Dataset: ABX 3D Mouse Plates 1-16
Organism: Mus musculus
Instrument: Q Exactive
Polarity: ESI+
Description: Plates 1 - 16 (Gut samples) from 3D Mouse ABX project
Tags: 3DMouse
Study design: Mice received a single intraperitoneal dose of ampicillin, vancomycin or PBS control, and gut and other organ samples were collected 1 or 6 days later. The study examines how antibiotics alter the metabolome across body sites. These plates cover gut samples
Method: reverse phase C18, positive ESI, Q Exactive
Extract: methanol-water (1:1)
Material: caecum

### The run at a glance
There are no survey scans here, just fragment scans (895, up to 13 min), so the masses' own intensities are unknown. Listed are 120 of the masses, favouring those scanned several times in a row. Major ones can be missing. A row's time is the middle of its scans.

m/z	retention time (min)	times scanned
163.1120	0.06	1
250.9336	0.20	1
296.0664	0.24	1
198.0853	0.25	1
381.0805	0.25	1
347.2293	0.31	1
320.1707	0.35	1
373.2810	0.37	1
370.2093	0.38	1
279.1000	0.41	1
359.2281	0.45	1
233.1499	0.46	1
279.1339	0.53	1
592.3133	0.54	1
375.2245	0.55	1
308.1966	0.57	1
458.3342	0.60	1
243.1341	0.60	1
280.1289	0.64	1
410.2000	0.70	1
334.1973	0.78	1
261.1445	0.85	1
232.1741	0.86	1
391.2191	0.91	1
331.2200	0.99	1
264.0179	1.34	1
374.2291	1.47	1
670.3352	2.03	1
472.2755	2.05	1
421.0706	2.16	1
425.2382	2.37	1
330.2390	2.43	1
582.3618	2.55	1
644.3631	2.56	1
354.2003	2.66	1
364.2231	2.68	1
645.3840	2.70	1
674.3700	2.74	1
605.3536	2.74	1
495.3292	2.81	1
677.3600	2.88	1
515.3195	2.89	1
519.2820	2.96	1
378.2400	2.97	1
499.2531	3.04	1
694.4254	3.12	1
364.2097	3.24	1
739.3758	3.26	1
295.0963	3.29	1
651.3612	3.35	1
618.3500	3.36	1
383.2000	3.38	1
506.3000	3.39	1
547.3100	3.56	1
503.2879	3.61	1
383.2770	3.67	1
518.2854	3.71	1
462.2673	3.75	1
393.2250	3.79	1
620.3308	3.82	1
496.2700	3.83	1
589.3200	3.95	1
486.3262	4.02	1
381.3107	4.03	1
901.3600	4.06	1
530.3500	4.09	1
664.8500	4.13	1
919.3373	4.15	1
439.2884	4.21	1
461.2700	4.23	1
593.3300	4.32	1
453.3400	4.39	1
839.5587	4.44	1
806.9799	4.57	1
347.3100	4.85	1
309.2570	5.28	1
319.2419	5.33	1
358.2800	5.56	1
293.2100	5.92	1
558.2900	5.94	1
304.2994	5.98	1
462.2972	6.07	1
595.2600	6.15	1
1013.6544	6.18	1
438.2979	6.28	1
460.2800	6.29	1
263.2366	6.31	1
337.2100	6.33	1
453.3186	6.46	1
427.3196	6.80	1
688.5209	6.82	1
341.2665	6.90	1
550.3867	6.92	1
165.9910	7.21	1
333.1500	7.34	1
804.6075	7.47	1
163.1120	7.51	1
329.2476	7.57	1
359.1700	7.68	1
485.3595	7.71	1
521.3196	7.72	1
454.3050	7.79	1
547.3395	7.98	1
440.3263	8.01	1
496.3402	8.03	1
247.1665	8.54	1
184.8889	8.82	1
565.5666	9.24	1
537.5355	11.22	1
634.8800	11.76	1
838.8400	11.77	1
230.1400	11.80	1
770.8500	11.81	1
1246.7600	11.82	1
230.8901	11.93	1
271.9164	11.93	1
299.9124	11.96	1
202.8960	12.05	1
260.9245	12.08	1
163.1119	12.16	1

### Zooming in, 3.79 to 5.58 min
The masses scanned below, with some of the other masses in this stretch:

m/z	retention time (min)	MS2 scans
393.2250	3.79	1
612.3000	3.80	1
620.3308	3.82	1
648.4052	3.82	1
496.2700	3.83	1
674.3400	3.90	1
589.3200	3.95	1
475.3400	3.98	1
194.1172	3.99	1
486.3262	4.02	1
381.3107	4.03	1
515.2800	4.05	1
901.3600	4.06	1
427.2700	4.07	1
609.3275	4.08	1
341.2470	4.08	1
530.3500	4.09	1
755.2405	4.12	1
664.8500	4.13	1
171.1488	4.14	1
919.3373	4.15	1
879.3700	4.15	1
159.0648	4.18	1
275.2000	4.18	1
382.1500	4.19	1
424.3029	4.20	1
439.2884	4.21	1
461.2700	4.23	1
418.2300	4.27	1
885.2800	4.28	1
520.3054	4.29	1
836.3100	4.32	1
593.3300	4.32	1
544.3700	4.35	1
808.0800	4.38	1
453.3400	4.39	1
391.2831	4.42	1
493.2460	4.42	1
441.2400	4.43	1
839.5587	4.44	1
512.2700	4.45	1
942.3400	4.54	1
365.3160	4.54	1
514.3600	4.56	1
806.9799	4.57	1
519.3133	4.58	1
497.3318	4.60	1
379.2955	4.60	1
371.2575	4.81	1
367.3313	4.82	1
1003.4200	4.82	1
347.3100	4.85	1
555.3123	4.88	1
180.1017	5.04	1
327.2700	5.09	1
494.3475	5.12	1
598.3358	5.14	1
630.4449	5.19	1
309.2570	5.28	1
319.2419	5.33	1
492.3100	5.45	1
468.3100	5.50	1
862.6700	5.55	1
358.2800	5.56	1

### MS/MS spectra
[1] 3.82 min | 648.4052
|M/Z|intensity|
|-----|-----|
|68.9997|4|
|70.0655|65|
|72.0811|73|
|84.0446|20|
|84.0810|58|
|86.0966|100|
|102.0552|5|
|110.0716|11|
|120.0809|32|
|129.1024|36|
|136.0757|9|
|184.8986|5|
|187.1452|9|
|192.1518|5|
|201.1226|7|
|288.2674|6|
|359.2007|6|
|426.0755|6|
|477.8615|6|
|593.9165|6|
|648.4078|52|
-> Ion C30H55N7NaO7+, likely [M+Na]+ of C30H55N7O7; structure open. (p = 0.91) Class: Carboxylic acids and derivatives. This ion alone may not settle the call.

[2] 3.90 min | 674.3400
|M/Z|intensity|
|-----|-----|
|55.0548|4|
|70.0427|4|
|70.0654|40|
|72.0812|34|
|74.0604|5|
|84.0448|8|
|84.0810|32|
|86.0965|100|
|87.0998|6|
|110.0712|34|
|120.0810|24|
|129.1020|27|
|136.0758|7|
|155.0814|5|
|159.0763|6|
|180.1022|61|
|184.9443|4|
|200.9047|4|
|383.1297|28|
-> Low-mass fragments fit 110.0712 C5H8N3+, 86.0965 C5H12N+, 84.0810 C5H10N+, 72.0812 C4H10N+, 70.0654 C4H8N+. Often a marker: 110.0712 (histidine immonium), 86.0965 (leucine or isoleucine immonium), 84.0810 (lysine or pipecolate immonium); isomers are possible. No formula scored well. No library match.

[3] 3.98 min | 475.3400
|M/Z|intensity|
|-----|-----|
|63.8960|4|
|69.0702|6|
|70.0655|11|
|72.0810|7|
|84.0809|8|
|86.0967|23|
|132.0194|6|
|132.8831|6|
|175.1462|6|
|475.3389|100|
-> Low-mass fragments fit 86.0967 C5H12N+, 84.0809 C5H10N+, 72.0810 C4H10N+, 70.0655 C4H8N+, 69.0702 C5H9+. Often a marker: 86.0967 (leucine or isoleucine immonium), 84.0809 (lysine or pipecolate immonium), 70.0655 (proline immonium); isomers are possible. No formula scored well. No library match.

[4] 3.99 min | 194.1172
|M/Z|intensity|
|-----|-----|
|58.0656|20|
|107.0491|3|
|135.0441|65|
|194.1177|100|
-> Neutral losses: C3H9N to 135.0441. [M]+ of C11H16NO2; best candidate, uncertain: (4-carboxyphenyl)methyl-trimethylazanium, C[N+](C)(C)Cc1ccc(C(=O)O)cc1. (p = 0.58).
Chance of each structure for C11H16NO2 [M]+: (4-carboxyphenyl)methyl-trimethylazanium, C[N+](C)(C)Cc1ccc(C(=O)O)cc1, p=0.58 | (3-carboxyphenyl)methyl-trimethylazanium, C[N+](C)(C)Cc1cccc(C(=O)O)c1, p=0.06 | something else, p=0.36

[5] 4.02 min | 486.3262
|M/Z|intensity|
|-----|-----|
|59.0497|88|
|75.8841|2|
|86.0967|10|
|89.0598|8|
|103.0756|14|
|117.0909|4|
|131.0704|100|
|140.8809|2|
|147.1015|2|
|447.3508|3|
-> Low-mass fragments fit 131.0704 C6H11O3+, 103.0756 C5H11O2+, 89.0598 C4H9O2+, 86.0967 C5H12N+, 59.0497 C3H7O+. Ranked ion formulas (unconfirmed): C22H48NO10+, score 0.35; C26H48NO5S+, score 0.09. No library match.

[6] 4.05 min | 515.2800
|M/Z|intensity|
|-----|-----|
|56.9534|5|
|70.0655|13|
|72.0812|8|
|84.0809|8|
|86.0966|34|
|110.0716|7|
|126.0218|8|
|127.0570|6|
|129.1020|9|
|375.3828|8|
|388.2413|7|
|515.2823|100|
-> Low-mass fragments fit 86.0966 C5H12N+, 84.0809 C5H10N+, 72.0812 C4H10N+, 70.0655 C4H8N+. Often a marker: 86.0966 (leucine or isoleucine immonium), 84.0809 (lysine or pipecolate immonium), 70.0655 (proline immonium); isomers are possible. No formula scored well. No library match.

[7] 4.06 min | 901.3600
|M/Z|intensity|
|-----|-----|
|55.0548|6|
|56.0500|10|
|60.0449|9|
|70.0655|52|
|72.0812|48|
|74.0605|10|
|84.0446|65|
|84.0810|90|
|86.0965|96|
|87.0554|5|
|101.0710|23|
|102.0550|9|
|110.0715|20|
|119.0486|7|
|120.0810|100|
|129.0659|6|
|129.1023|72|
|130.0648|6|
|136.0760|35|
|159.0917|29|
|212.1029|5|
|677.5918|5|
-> Low-mass fragments fit 129.1023 C6H13N2O+, 120.0810 C8H10N+, 86.0965 C5H12N+, 84.0810 C5H10N+, 84.0446 C4H6NO+. Often a marker: 120.0810 (phenylalanine immonium), 86.0965 (leucine or isoleucine immonium), 84.0810 (lysine or pipecolate immonium); isomers are possible. No formula scored well. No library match.

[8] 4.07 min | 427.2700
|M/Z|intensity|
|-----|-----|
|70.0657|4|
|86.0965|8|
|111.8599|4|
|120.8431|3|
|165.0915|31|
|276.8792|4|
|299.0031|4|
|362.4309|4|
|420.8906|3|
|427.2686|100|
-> Tentative composition C24H35N4O3+. This ion alone may not settle the call. (p = 0.66)

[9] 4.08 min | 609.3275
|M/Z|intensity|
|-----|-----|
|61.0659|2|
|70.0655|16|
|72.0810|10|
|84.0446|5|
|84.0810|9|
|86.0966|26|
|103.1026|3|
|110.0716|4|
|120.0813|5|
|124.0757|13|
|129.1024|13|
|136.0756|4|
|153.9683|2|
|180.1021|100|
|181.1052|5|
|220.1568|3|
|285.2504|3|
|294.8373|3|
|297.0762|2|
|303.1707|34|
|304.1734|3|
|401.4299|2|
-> Assigned ions: 303.1707 C17H23N2O3+, 180.1021 C10H14NO2+, 129.1024 C6H13N2O+, 124.0757 C7H10NO+, 86.0966 C5H12N+, 70.0655 C4H8N+. Tentative composition C33H45N4O7+. (p = 0.52)

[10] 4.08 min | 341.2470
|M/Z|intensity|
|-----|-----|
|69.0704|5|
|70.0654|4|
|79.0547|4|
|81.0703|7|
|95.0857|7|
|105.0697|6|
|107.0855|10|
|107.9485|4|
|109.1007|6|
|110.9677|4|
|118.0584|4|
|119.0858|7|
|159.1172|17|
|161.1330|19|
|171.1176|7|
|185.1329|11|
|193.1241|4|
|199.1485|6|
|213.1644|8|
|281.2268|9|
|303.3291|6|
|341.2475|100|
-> Neutral losses: C2H4O2 to 281.2268. Low-mass fragments fit 171.1176 C13H15+, 161.1330 C12H17+, 159.1172 C12H15+, 107.0855 C8H11+, 95.0857 C7H11+. No formula scored well. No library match.

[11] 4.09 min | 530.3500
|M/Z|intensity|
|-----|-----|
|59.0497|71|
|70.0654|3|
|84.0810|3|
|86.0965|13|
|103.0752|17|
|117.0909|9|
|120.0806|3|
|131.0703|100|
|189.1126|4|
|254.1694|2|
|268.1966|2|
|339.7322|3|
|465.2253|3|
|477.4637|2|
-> Low-mass fragments fit 131.0703 C6H11O3+, 86.0965 C5H12N+, 59.0497 C3H7O+. Ranked ion formulas (unconfirmed): C28H52NO6S+, score 0.74; C31H48NO6+, score 0.13. Top candidate: [M+H]+ of C28H51NO6S. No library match.

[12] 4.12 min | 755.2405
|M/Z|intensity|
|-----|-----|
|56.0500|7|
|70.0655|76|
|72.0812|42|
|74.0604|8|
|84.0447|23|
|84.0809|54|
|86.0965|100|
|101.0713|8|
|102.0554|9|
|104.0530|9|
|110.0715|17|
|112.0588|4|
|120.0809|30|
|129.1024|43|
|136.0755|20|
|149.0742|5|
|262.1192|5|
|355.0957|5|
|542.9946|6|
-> Level 4: C25H48N4O18PS+.

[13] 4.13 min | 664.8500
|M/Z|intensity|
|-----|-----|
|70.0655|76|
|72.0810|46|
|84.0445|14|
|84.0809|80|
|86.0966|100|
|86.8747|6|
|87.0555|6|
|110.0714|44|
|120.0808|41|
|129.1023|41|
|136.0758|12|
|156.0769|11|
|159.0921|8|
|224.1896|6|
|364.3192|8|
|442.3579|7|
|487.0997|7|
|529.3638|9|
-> Low-mass fragments fit 110.0714 C5H8N3+, 86.0966 C5H12N+, 84.0809 C5H10N+, 72.0810 C4H10N+, 70.0655 C4H8N+. Often a marker: 110.0714 (histidine immonium), 86.0966 (leucine or isoleucine immonium), 84.0809 (lysine or pipecolate immonium); isomers are possible. No formula scored well. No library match.

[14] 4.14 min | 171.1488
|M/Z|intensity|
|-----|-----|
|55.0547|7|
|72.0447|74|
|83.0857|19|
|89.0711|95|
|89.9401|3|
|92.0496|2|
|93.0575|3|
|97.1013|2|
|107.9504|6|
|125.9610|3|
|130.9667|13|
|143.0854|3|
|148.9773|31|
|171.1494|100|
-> Ion C9H19N2O+, likely [M+H]+ of C9H18N2O; structure open. (p = 0.88).
Chance of each structure for C9H18N2O [M+H]+: 3-Cyclohexyl-1,1-dimethylurea, CN(C)C(=O)NC1CCCCC1, p=0.28 | something else, p=0.72

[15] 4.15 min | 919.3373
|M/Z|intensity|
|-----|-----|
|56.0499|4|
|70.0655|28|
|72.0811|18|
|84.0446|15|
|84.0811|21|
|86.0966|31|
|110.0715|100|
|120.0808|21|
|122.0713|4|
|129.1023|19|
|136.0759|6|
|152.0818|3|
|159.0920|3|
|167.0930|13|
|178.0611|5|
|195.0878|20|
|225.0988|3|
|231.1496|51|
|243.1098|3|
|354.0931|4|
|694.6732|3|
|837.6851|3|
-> Low-mass fragments fit 120.0808 C8H10N+, 110.0715 C5H8N3+, 86.0966 C5H12N+, 84.0811 C5H10N+, 70.0655 C4H8N+. Often a marker: 120.0808 (phenylalanine immonium), 110.0715 (histidine immonium), 86.0966 (leucine or isoleucine immonium); isomers are possible. No formula scored well. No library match.

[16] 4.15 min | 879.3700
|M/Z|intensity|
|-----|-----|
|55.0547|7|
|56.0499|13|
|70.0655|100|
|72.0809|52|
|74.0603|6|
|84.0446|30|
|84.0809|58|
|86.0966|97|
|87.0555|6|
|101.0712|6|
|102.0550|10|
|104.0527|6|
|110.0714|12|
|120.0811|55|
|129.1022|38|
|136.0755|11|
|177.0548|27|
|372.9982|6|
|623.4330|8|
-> Low-mass fragments fit 120.0811 C8H10N+, 86.0966 C5H12N+, 84.0809 C5H10N+, 72.0809 C4H10N+, 70.0655 C4H8N+. Often a marker: 120.0811 (phenylalanine immonium), 86.0966 (leucine or isoleucine immonium), 84.0809 (lysine or pipecolate immonium); isomers are possible. No formula scored well. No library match.

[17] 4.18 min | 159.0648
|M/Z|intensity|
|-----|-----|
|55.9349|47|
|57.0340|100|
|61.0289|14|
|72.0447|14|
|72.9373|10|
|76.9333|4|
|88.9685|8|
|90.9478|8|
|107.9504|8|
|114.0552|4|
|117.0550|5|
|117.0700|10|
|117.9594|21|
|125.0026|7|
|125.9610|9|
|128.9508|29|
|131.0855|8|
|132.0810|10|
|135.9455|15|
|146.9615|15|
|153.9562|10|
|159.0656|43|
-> Tentative composition C7H11O4+.

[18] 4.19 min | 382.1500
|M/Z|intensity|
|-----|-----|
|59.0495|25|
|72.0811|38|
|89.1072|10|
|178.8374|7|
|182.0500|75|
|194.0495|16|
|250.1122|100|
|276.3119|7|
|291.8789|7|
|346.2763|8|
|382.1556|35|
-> Low-mass fragments fit 89.1072 C4H13N2+, 72.0811 C4H10N+, 59.0495 C3H7O+. No formula scored well. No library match.

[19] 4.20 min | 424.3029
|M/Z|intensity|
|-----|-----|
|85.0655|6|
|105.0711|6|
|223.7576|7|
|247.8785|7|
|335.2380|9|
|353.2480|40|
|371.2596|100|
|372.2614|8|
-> [M+NH4]+ of C24H38O5; a weak lead is 7-Ketodeoxycholic acid, CC(CCC(=O)O)C1CCC2C3C(=O)CC4CC(O)CCC4(C)C3CC(O)C12C or something close to it. (p = 0.57). Class: Steroids and steroid derivatives.
Chance of each structure for C24H38O5 [M+NH4]+: 7-Ketodeoxycholic acid, CC(CCC(=O)O)C1CCC2C3C(=O)CC4CC(O)CCC4(C)C3CC(O)C12C, p=0.28 | CC(CCC(=O)O)C1CCC2C3C(=O)C(O)C4CC(O)CCC4(C)C3CCC12C, p=0.03 | something else, p=0.69

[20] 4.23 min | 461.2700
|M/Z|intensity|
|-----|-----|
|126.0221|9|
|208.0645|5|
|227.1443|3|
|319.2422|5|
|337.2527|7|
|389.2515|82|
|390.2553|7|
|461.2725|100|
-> Tentative composition C21H42NaO9+. This scan alone may not settle the call. (p = 0.72).
Chance of each structure for C21H42O9 [M+Na]+: CCCCCCOCCOCCOCCOCCOCCOCCOCCC(=O)O, p=0.24 | CC(O)COC(C)COC(C)COC(C)COC(C)COC(C)COCCC(=O)O, p=0.11 | something else, p=0.65

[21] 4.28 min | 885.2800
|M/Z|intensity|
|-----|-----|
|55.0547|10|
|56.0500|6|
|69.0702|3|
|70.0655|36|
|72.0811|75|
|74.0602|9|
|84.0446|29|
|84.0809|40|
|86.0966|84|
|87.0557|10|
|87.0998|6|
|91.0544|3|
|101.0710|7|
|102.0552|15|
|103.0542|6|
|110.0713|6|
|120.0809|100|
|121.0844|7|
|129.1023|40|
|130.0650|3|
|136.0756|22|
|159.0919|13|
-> Low-mass fragments fit 129.1023 C6H13N2O+, 120.0809 C8H10N+, 86.0966 C5H12N+, 84.0809 C5H10N+, 72.0811 C4H10N+. Often a marker: 120.0809 (phenylalanine immonium), 86.0966 (leucine or isoleucine immonium), 84.0809 (lysine or pipecolate immonium); isomers are possible. No formula scored well. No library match.

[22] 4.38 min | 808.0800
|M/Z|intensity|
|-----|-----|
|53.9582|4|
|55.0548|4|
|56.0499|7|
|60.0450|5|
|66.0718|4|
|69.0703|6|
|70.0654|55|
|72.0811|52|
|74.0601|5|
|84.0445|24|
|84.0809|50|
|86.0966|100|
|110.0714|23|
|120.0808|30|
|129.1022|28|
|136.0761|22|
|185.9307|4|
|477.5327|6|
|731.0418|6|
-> Low-mass fragments fit 120.0808 C8H10N+, 86.0966 C5H12N+, 84.0809 C5H10N+, 72.0811 C4H10N+, 70.0654 C4H8N+. Often a marker: 120.0808 (phenylalanine immonium), 86.0966 (leucine or isoleucine immonium), 84.0809 (lysine or pipecolate immonium); isomers are possible. No formula scored well. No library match.

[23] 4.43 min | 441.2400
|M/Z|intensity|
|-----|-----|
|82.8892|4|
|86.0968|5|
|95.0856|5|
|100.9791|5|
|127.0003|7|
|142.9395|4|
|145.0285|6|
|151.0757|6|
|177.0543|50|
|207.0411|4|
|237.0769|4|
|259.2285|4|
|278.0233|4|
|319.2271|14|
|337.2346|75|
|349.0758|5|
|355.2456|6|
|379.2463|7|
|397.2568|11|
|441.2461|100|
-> Low-mass fragments fit 95.0856 C7H11+, 86.0968 C5H12N+. No formula scored well. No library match.

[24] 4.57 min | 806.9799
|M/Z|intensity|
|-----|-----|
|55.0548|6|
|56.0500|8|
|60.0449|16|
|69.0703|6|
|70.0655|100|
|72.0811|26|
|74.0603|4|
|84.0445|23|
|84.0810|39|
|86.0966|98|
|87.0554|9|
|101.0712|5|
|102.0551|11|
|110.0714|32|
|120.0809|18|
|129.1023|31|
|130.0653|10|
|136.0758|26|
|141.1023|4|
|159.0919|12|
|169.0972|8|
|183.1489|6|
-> Low-mass fragments fit 129.1023 C6H13N2O+, 110.0714 C5H8N3+, 86.0966 C5H12N+, 84.0810 C5H10N+, 70.0655 C4H8N+. Often a marker: 110.0714 (histidine immonium), 86.0966 (leucine or isoleucine immonium), 84.0810 (lysine or pipecolate immonium); isomers are possible. No formula scored well. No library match.

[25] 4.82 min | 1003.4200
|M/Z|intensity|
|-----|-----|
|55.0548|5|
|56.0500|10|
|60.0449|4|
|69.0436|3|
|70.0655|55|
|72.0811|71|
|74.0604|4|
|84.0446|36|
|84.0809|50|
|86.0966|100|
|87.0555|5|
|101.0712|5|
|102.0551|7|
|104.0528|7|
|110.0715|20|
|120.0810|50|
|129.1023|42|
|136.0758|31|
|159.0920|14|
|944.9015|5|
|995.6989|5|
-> Low-mass fragments fit 120.0810 C8H10N+, 86.0966 C5H12N+, 84.0809 C5H10N+, 72.0811 C4H10N+, 70.0655 C4H8N+. Often a marker: 120.0810 (phenylalanine immonium), 86.0966 (leucine or isoleucine immonium), 84.0809 (lysine or pipecolate immonium); isomers are possible. No formula scored well. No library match.

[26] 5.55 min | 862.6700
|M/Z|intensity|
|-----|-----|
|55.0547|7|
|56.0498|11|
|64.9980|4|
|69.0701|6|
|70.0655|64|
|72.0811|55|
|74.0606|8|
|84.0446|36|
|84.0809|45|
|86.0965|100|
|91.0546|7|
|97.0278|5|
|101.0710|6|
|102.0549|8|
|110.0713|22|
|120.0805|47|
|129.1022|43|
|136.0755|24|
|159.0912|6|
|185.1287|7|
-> Low-mass fragments fit 120.0805 C8H10N+, 86.0965 C5H12N+, 84.0809 C5H10N+, 72.0811 C4H10N+, 70.0655 C4H8N+. Often a marker: 120.0805 (phenylalanine immonium), 86.0965 (leucine or isoleucine immonium), 84.0809 (lysine or pipecolate immonium); isomers are possible. No formula scored well. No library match.

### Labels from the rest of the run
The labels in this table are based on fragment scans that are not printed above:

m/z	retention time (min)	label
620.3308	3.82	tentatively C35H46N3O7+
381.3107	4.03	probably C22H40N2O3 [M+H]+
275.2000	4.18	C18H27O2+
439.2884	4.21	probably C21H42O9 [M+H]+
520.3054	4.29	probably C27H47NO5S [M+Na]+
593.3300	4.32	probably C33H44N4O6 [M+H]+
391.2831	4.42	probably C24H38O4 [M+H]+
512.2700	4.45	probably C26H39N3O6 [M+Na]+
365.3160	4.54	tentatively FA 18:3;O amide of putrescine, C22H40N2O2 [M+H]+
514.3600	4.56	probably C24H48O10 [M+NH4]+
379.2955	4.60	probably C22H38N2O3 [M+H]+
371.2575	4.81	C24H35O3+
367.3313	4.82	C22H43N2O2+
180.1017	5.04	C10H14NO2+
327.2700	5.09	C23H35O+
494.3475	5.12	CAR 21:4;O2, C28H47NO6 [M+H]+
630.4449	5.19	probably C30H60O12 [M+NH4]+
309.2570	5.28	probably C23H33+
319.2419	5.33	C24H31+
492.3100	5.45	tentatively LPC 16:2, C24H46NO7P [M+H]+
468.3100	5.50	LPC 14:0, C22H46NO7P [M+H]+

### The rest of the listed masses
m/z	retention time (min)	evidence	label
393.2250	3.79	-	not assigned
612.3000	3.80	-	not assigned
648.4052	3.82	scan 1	probably C30H55N7O7 [M+Na]+
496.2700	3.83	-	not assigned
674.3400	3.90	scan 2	not assigned
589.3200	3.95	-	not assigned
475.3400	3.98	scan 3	not assigned
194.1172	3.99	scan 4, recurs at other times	tentatively (4-carboxyphenyl)methyl-trimethylazanium, C11H16NO2 [M]+, usually a lab contaminant (perhaps background, or a peak's tail)
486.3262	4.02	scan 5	not assigned
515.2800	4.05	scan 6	not assigned
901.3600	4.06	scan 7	not assigned
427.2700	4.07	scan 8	tentatively C24H35N4O3+
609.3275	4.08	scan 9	tentatively C33H45N4O7+
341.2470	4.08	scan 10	not assigned
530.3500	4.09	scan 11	not assigned
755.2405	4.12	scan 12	C25H48N4O18PS+
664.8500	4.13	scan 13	not assigned
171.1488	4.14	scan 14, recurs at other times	probably C9H18N2O [M+H]+ (perhaps background, or a peak's tail)
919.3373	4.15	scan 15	not assigned
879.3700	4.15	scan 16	not assigned
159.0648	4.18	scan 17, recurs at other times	tentatively C7H11O4+ (perhaps background, or a peak's tail)
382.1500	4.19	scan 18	not assigned
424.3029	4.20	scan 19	tentatively 7-Ketodeoxycholic acid or an isomer, C24H38O5 [M+NH4]+
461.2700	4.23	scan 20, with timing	probably [M+Na]+ of the molecule that gives 439.2884 (C21H42O9)
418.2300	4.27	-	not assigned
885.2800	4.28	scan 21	not assigned
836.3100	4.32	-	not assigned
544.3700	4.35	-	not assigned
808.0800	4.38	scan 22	not assigned
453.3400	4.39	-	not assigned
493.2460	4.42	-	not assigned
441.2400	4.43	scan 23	not assigned
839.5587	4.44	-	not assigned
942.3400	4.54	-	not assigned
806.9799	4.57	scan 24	not assigned
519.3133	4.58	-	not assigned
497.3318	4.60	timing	probably [M+H]+ of the molecule that gives 514.3600 (C24H48O10)
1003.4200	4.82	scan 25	not assigned
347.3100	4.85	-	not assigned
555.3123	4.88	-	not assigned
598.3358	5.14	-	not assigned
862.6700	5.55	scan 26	not assigned
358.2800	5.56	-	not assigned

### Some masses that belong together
- At 4.21 min, 2 masses probably come from one molecule, C21H42O9: 439.2884 [M+H]+ and 461.2700 [M+Na]+.
- At 4.56 min, 2 masses probably come from one molecule, C24H48O10: 514.3600 [M+NH4]+ and 497.3318 [M+H]+.